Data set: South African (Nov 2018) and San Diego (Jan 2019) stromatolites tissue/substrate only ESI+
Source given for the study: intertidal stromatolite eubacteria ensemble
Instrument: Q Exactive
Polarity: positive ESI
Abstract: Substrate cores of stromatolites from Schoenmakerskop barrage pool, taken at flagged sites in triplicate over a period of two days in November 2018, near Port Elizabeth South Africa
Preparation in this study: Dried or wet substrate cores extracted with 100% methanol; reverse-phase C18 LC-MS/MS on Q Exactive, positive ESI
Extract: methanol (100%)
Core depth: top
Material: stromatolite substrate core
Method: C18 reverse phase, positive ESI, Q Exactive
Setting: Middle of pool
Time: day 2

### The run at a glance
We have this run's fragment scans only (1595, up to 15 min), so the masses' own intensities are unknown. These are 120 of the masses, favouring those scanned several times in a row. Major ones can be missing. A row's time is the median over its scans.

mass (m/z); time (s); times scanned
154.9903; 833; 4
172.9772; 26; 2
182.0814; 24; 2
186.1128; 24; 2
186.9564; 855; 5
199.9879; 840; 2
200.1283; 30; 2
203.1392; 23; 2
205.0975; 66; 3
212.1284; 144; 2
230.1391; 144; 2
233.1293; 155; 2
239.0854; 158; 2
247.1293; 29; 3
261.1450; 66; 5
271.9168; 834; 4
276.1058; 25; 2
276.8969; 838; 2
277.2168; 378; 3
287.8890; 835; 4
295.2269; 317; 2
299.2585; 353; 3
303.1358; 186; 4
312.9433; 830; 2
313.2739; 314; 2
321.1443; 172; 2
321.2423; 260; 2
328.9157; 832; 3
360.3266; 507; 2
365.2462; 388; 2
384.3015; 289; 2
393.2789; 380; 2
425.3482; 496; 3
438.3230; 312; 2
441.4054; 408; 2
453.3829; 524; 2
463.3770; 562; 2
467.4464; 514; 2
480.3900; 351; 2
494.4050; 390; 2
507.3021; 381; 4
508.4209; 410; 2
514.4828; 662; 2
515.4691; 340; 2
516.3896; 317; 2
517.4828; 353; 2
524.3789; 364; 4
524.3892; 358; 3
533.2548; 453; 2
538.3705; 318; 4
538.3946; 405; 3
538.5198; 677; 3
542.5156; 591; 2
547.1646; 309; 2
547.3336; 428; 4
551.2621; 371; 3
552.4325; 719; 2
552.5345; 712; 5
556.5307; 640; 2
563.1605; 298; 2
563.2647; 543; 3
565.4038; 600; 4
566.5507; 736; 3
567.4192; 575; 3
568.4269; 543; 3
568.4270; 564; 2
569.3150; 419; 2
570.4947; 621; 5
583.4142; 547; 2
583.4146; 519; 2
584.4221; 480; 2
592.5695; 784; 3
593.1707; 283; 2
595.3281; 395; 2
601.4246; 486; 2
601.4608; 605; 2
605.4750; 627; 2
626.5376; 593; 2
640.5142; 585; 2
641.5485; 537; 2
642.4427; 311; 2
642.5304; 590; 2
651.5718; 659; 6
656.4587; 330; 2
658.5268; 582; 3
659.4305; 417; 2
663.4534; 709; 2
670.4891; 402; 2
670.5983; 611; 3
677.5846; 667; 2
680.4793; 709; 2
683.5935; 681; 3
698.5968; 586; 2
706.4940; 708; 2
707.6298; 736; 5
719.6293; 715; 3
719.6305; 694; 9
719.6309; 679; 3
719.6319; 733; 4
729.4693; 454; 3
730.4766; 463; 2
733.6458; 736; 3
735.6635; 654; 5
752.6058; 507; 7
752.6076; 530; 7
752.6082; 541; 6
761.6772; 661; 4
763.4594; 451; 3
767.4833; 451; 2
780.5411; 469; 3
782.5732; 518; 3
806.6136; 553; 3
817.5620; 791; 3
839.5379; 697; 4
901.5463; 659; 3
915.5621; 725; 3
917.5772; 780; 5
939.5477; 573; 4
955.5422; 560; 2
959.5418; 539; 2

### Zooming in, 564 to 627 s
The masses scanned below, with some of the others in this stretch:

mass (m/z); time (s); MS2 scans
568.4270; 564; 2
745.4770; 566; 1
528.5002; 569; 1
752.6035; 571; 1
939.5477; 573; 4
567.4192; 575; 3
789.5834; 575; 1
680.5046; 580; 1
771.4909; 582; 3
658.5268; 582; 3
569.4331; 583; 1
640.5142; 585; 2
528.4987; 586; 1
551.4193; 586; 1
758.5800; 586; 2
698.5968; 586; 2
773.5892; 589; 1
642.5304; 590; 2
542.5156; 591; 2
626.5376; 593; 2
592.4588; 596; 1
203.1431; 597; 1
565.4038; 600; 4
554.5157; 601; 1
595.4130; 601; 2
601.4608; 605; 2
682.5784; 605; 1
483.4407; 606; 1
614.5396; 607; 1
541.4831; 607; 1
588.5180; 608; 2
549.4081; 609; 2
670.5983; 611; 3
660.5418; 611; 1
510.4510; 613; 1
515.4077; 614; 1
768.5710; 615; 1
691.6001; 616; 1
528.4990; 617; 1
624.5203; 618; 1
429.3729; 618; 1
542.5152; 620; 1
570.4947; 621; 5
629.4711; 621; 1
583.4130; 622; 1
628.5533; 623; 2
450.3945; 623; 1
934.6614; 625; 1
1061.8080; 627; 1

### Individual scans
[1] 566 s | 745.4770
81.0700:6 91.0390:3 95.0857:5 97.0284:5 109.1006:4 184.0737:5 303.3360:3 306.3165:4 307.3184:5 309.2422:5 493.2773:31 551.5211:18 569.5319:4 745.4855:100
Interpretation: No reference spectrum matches. Formula candidates: C38H70N2O10P+ 0.37. By mass alone: 109.1006 C8H13+, 97.0284 C5H5O2+, 95.0857 C7H11+, 91.0390 C3H7O3+, 81.0700 C6H9+.

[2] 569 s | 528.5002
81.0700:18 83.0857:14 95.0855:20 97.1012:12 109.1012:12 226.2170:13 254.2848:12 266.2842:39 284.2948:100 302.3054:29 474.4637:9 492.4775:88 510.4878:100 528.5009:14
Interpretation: C32H66NO4+; most likely C32H65NO4 as [M+H]+. No structure assigned. Class: Sphingolipids.
Peaks: 81.0700 C6H9+; 83.0857 C6H11+; 95.0855 C7H11+; 97.1012 C7H13+; 109.1012 C8H13+; 226.2170 C14H28NO+; 254.2848 C17H36N+; 266.2842 C18H36N+; 284.2948 C18H38NO+; 302.3054 C18H40NO2+; 492.4775 C32H62NO2+ (2 H2O lost); 510.4878 C32H64NO3+ (H2O lost); 528.5009 C32H66NO4+ precursor

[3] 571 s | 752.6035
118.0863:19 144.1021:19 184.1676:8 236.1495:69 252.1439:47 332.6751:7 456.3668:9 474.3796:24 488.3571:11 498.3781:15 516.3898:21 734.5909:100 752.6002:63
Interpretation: Tentative composition C44H82NO8+.
Peaks: 118.0863 C5H12NO2+; 144.1021 C7H14NO2+; 236.1495 C10H22NO5+; 252.1439 C10H22NO6+; 456.3668 C26H50NO5+; 474.3796 C26H52NO6+; 488.3571 C26H50NO7+; 498.3781 C28H52NO6+; 516.3898 C28H54NO7+; 734.5909 C44H80NO7+ (H2O lost); 752.6002 C44H82NO8+ precursor

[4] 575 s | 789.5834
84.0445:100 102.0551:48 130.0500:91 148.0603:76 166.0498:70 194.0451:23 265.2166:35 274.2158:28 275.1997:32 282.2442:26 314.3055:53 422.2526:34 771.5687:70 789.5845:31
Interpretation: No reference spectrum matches. No confident formula. By mass alone: 130.0500 C5H8NO3+, 102.0551 C4H8NO2+, 84.0445 C4H6NO+. Often a marker: 84.0445 (glutamate or glutamine fragment); isomers are possible.

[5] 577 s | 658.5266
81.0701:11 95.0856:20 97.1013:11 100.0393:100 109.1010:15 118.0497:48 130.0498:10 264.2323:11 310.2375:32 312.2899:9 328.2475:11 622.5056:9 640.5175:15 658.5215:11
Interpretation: C37H72NO8+; most likely C37H71NO8 as [M+H]+. No structure assigned.
Peaks: 81.0701 C6H9+; 95.0856 C7H11+; 97.1013 C7H13+; 100.0393 C4H6NO2+; 109.1010 C8H13+; 118.0497 C4H8NO3+; 130.0498 C5H8NO3+; 264.2323 C17H30NO+; 310.2375 C18H32NO3+; 312.2899 C19H38NO2+; 328.2475 C18H34NO4+; 622.5056 C37H68NO6+ (2 H2O lost); 640.5175 C37H70NO7+ (H2O lost); 658.5215 C37H72NO8+ precursor

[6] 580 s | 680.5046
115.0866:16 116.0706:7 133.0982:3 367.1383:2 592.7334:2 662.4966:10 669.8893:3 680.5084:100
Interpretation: Tentative composition C37H71NNaO8+. This ion alone may not settle the call.

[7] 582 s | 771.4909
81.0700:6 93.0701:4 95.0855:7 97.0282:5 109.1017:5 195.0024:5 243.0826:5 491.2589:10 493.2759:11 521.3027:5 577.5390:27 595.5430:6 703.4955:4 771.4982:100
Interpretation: Tentative composition C43H73NaO8P+. This ion alone may not settle the call.

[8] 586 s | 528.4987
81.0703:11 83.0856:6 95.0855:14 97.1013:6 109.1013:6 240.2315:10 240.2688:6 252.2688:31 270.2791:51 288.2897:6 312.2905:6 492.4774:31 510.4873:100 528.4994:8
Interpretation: A weak lead: Cer 32:0;O3, C32H65NO4, [M+H]+.
Peaks: 81.0703 C6H9+; 83.0856 C6H11+; 95.0855 C7H11+; 97.1013 C7H13+; 109.1013 C8H13+; 240.2315 C15H30NO+; 240.2688 C16H34N+; 252.2688 C17H34N+; 270.2791 C17H36NO+; 288.2897 C17H38NO2+; 312.2905 C19H38NO2+; 492.4774 C32H62NO2+ (2 H2O lost); 510.4873 C32H64NO3+ (H2O lost); 528.4994 C32H66NO4+ precursor

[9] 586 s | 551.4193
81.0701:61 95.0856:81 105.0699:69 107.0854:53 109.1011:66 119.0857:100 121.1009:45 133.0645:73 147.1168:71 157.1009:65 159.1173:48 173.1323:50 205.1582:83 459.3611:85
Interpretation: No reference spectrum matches. Formula candidates: C35H55N2O3+ 0.10. By mass alone: 173.1323 C13H17+, 159.1173 C12H15+, 157.1009 C12H13+, 147.1168 C11H15+, 121.1009 C9H13+, 119.0857 C9H11+, 109.1011 C8H13+, 107.0854 C8H11+, 105.0699 C8H9+, 95.0856 C7H11+, 81.0701 C6H9+.

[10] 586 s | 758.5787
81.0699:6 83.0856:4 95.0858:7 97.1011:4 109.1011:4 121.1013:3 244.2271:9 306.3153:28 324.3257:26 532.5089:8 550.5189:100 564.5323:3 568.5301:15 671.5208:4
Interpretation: Level 4: C42H79NO10 | [M+H]+.
Peaks: 81.0699 C6H9+; 95.0858 C7H11+; 97.1011 C7H13+; 244.2271 C14H30NO2+; 306.3153 C21H40N+; 324.3257 C21H42NO+; 532.5089 C35H66NO2+; 550.5189 C35H68NO3+; 568.5301 C35H70NO4+

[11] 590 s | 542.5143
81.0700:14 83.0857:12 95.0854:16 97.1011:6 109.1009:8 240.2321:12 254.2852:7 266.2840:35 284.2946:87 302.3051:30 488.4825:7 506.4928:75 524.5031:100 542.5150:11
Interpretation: C33H68NO4+; most likely C33H67NO4 as [M+H]+. No structure assigned.
Peaks: 81.0700 C6H9+; 83.0857 C6H11+; 95.0854 C7H11+; 97.1011 C7H13+; 109.1009 C8H13+; 240.2321 C15H30NO+; 254.2852 C17H36N+; 266.2840 C18H36N+; 284.2946 C18H38NO+; 302.3051 C18H40NO2+; 488.4825 C33H62NO+ (3 H2O lost); 506.4928 C33H64NO2+ (2 H2O lost); 524.5031 C33H66NO3+ (H2O lost); 542.5150 C33H68NO4+ precursor

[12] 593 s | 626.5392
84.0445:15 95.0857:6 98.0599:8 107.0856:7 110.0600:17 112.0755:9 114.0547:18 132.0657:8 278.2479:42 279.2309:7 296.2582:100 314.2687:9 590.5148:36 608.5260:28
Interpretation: A weak lead: Cer 37:2;O5, C37H71NO6, [M+H]+.
Peaks: 84.0445 C4H6NO+; 95.0857 C7H11+; 98.0599 C5H8NO+; 107.0856 C8H11+; 110.0600 C6H8NO+; 112.0755 C6H10NO+; 114.0547 C5H8NO2+; 132.0657 C5H10NO3+; 278.2479 C18H32NO+; 279.2309 C18H31O2+; 296.2582 C18H34NO2+; 314.2687 C18H36NO3+; 590.5148 C37H68NO4+ (2 H2O lost); 608.5260 C37H70NO5+ (H2O lost)

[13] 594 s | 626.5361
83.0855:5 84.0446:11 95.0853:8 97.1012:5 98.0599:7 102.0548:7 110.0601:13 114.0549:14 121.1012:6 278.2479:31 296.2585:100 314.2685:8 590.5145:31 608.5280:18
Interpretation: A weak lead: Cer 37:2;O5, C37H71NO6, [M+H]+.
Peaks: 83.0855 C6H11+; 84.0446 C4H6NO+; 95.0853 C7H11+; 97.1012 C7H13+; 98.0599 C5H8NO+; 102.0548 C4H8NO2+; 110.0601 C6H8NO+; 114.0549 C5H8NO2+; 121.1012 C9H13+; 278.2479 C18H32NO+; 296.2585 C18H34NO2+; 314.2685 C18H36NO3+; 590.5145 C37H68NO4+ (2 H2O lost); 608.5280 C37H70NO5+ (H2O lost)

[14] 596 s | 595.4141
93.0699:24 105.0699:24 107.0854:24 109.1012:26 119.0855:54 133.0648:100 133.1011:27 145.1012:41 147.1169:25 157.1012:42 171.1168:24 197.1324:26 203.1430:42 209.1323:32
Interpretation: Tentative composition C41H55O3+.
Peaks: 93.0699 C7H9+; 105.0699 C8H9+; 107.0854 C8H11+; 109.1012 C8H13+; 119.0855 C9H11+; 133.0648 C9H9O+; 133.1011 C10H13+; 145.1012 C11H13+; 147.1169 C11H15+; 157.1012 C12H13+; 171.1168 C13H15+; 197.1324 C15H17+; 203.1430 C14H19O+; 209.1323 C16H17+

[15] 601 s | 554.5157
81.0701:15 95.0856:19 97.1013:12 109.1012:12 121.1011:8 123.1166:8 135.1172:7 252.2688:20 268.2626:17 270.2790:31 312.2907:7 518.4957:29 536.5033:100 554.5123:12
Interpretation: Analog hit: Cer 32:0;O2 | [M+H]+ | delta +42.0106 | +C2H2O. That gives C34H67NO4 ([M+H]+). Treat the relationship as a lead only.
Peaks: 81.0701 C6H9+; 95.0856 C7H11+; 97.1013 C7H13+; 109.1012 C8H13+; 123.1166 C9H15+; 252.2688 C17H34N+; 270.2790 C17H36NO+; 312.2907 C19H38NO2+; 518.4957 C34H64NO2+ (2 H2O lost); 536.5033 C34H66NO3+ (H2O lost); 554.5123 C34H68NO4+ precursor

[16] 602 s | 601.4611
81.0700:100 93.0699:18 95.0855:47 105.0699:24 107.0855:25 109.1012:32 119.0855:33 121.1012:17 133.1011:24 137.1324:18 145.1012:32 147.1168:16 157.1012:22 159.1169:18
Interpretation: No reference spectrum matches. Formula candidates: C41H61O3+ 0.65. Top candidate: [M+H]+ of C41H60O3. If C41H61O3+: assigned product ions: 159.1169 C12H15+, 157.1012 C12H13+, 147.1168 C11H15+, 145.1012 C11H13+, 137.1324 C10H17+, 133.1011 C10H13+, 121.1012 C9H13+, 119.0855 C9H11+, 109.1012 C8H13+, 107.0855 C8H11+, 105.0699 C8H9+, 95.0855 C7H11+, 93.0699 C7H9+, 81.0700 C6H9+.

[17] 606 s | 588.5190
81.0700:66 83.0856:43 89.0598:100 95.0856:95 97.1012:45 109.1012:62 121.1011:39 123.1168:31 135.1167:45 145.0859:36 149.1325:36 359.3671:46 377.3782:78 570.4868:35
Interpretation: C34H70NO6+; most likely C34H66O6 as [M+NH4]+. No structure assigned. Class: Glycerolipids.
Peaks: 81.0700 C6H9+; 83.0856 C6H11+; 95.0856 C7H11+; 97.1012 C7H13+; 109.1012 C8H13+; 121.1011 C9H13+; 123.1168 C9H15+; 135.1167 C10H15+; 145.0859 C7H13O3+; 149.1325 C11H17+

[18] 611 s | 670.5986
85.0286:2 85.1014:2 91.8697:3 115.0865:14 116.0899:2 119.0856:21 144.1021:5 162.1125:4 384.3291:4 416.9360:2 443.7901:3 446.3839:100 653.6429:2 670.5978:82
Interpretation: Tentative composition C40H80NO6+.
Peaks: 119.0856 C9H11+; 144.1021 C7H14NO2+; 446.3839 C25H52NO5+; 670.5978 C40H80NO6+ precursor

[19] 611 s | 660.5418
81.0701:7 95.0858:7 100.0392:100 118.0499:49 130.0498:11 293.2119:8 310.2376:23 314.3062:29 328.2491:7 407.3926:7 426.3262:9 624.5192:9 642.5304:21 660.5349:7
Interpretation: Tentative composition C37H74NO8+.
Peaks: 81.0701 C6H9+; 95.0858 C7H11+; 100.0392 C4H6NO2+; 118.0499 C4H8NO3+; 130.0498 C5H8NO3+; 293.2119 C18H29O3+; 310.2376 C18H32NO3+; 314.3062 C19H40NO2+; 328.2491 C18H34NO4+; 624.5192 C37H70NO6+ (2 H2O lost); 642.5304 C37H72NO7+ (H2O lost); 660.5349 C37H74NO8+ precursor

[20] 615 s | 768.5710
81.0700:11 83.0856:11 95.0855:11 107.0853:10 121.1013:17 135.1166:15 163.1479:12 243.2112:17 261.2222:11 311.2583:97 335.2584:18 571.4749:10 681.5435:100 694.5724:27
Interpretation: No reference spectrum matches. No confident formula. Neutral losses: C2H2O3 to 694.5724. By mass alone: 163.1479 C12H19+, 135.1166 C10H15+, 121.1013 C9H13+, 107.0853 C8H11+, 95.0855 C7H11+, 83.0856 C6H11+, 81.0700 C6H9+.

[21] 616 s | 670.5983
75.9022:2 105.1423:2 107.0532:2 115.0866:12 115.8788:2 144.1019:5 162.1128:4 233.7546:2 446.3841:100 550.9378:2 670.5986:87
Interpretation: Tentative composition C40H80NO6+.
Peaks: 144.1019 C7H14NO2+; 446.3841 C25H52NO5+; 670.5986 C40H80NO6+ precursor

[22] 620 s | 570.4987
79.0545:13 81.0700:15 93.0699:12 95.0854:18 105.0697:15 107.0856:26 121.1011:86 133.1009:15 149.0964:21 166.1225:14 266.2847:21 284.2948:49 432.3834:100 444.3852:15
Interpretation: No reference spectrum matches. Formula candidates: C36H64N3O2+ 0.11. By mass alone: 166.1225 C10H16NO+, 149.0964 C10H13O+, 133.1009 C10H13+, 121.1011 C9H13+, 107.0856 C8H11+, 105.0697 C8H9+, 95.0854 C7H11+, 93.0699 C7H9+, 81.0700 C6H9+, 79.0545 C6H7+.

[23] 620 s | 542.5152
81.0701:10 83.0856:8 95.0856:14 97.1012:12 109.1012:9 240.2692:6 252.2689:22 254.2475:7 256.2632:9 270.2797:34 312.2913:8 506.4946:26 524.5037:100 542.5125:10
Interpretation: C33H68NO4+; most likely C33H67NO4 as [M+H]+. No structure assigned.
Peaks: 81.0701 C6H9+; 83.0856 C6H11+; 95.0856 C7H11+; 97.1012 C7H13+; 109.1012 C8H13+; 240.2692 C16H34N+; 252.2689 C17H34N+; 254.2475 C16H32NO+; 256.2632 C16H34NO+; 270.2797 C17H36NO+; 312.2913 C19H38NO2+; 506.4946 C33H64NO2+ (2 H2O lost); 524.5037 C33H66NO3+ (H2O lost); 542.5125 C33H68NO4+ precursor

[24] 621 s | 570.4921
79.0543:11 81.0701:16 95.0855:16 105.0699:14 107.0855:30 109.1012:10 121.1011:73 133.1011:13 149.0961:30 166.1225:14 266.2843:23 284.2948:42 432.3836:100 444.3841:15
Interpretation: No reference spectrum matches. Formula candidates: C34H68NO3S+ 0.13. By mass alone: 149.0961 C10H13O+, 133.1011 C10H13+, 121.1011 C9H13+, 109.1012 C8H13+, 107.0855 C8H11+, 105.0699 C8H9+, 95.0855 C7H11+, 81.0701 C6H9+, 79.0543 C6H7+.

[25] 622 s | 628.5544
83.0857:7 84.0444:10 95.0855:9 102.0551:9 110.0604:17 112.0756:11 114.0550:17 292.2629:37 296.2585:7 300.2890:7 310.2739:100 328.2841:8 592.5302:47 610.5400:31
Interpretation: A weak lead: Cer 37:1;O5, C37H73NO6, [M+H]+.
Peaks: 83.0857 C6H11+; 84.0444 C4H6NO+; 95.0855 C7H11+; 102.0551 C4H8NO2+; 110.0604 C6H8NO+; 112.0756 C6H10NO+; 114.0550 C5H8NO2+; 292.2629 C19H34NO+; 296.2585 C18H34NO2+; 300.2890 C18H38NO2+; 310.2739 C19H36NO2+; 328.2841 C19H38NO3+; 592.5302 C37H70NO4+ (2 H2O lost); 610.5400 C37H72NO5+ (H2O lost)

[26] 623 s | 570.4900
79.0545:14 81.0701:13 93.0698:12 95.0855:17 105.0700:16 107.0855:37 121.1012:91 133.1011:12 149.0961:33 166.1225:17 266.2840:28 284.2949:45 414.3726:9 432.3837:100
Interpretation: Level 4: C37H63NO3 | [M+H]+.
Peaks: 79.0545 C6H7+; 81.0701 C6H9+; 93.0698 C7H9+; 95.0855 C7H11+; 105.0700 C8H9+; 107.0855 C8H11+; 121.1012 C9H13+; 133.1011 C10H13+; 149.0961 C10H13O+; 166.1225 C10H16NO+; 266.2840 C18H36N+; 284.2949 C18H38NO+; 414.3726 C28H48NO+; 432.3837 C28H50NO2+

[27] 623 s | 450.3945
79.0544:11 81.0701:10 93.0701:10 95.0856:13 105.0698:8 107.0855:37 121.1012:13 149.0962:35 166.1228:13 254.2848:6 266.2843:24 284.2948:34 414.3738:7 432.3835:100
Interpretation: Lipid Cer 28:3;O2 (C28H51NO3, [M+H]+); chains and positions are not fixed.
Peaks: 79.0544 C6H7+; 81.0701 C6H9+; 93.0701 C7H9+; 95.0856 C7H11+; 105.0698 C8H9+; 107.0855 C8H11+; 121.1012 C9H13+; 149.0962 C10H13O+; 166.1228 C10H16NO+; 254.2848 C17H36N+; 266.2843 C18H36N+; 284.2948 C18H38NO+; 414.3738 C28H48NO+ (2 H2O lost); 432.3835 C28H50NO2+ (H2O lost)

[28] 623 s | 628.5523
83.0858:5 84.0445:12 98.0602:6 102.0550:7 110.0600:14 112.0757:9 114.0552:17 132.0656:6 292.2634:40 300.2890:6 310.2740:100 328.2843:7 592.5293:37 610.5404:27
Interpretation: The ion is C37H74NO6+.
Peaks: 83.0858 C6H11+; 84.0445 C4H6NO+; 98.0602 C5H8NO+; 102.0550 C4H8NO2+; 110.0600 C6H8NO+; 112.0757 C6H10NO+; 114.0552 C5H8NO2+; 132.0656 C5H10NO3+; 292.2634 C19H34NO+; 300.2890 C18H38NO2+; 310.2740 C19H36NO2+; 328.2843 C19H38NO3+; 592.5293 C37H70NO4+ (2 H2O lost); 610.5404 C37H72NO5+ (H2O lost)

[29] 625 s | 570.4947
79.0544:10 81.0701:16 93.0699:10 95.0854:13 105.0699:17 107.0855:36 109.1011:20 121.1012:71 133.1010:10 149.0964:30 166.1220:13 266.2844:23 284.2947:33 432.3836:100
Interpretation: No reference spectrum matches. No confident formula. By mass alone: 149.0964 C10H13O+, 133.1010 C10H13+, 121.1012 C9H13+, 109.1011 C8H13+, 107.0855 C8H11+, 105.0699 C8H9+, 95.0854 C7H11+, 93.0699 C7H9+, 81.0701 C6H9+, 79.0544 C6H7+.

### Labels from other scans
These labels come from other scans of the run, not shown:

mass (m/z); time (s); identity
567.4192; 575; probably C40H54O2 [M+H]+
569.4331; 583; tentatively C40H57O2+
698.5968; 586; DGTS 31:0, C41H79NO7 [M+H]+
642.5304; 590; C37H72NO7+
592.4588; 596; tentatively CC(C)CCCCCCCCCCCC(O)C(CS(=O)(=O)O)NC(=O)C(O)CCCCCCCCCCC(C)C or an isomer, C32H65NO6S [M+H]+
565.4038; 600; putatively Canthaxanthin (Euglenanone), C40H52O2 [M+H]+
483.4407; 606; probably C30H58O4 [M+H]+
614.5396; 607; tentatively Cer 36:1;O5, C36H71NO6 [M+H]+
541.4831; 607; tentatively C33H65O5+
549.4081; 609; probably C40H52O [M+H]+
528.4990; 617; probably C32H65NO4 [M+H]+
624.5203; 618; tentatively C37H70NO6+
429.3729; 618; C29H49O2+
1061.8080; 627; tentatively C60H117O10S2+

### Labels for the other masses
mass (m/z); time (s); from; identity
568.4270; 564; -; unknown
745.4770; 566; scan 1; unknown
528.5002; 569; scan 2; probably C32H65NO4 [M+H]+
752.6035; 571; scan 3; tentatively C44H82NO8+
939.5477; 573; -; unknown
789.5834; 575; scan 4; unknown
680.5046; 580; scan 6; tentatively C37H71NNaO8+
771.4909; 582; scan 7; tentatively C43H73NaO8P+
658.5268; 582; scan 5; probably C37H71NO8 [M+H]+
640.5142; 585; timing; probably [M+H-H2O]+ of the molecule that gives 658.5268 (C37H71NO8)
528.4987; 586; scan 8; tentatively Cer 32:0;O3, C32H65NO4 [M+H]+
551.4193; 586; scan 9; unknown
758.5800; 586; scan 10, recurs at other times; probably C42H79NO10 [M+H]+ (perhaps background, or a peak's tail)
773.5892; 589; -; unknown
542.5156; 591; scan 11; probably C33H67NO4 [M+H]+
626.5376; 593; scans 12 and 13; tentatively Cer 37:2;O5, C37H71NO6 [M+H]+
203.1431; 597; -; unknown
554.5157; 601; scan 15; probably C34H67NO4 [M+H]+
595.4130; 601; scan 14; tentatively C41H55O3+
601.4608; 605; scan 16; unknown
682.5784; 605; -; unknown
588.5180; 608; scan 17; probably C34H66O6 [M+NH4]+
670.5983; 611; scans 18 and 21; tentatively C40H80NO6+
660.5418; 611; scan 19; tentatively C37H74NO8+
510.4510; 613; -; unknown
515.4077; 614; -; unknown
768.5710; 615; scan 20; unknown
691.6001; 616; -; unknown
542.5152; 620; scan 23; probably C33H67NO4 [M+H]+
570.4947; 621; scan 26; probably C37H63NO3 [M+H]+
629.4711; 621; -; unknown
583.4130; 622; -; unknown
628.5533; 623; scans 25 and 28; tentatively Cer 37:1;O5, C37H73NO6 [M+H]+
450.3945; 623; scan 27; Cer 28:3;O2, C28H51NO3 [M+H]+
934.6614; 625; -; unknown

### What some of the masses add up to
- At 582 s, 2 masses probably come from one molecule, C37H71NO8: 658.5268 [M+H]+ and 640.5142 [M+H-H2O]+.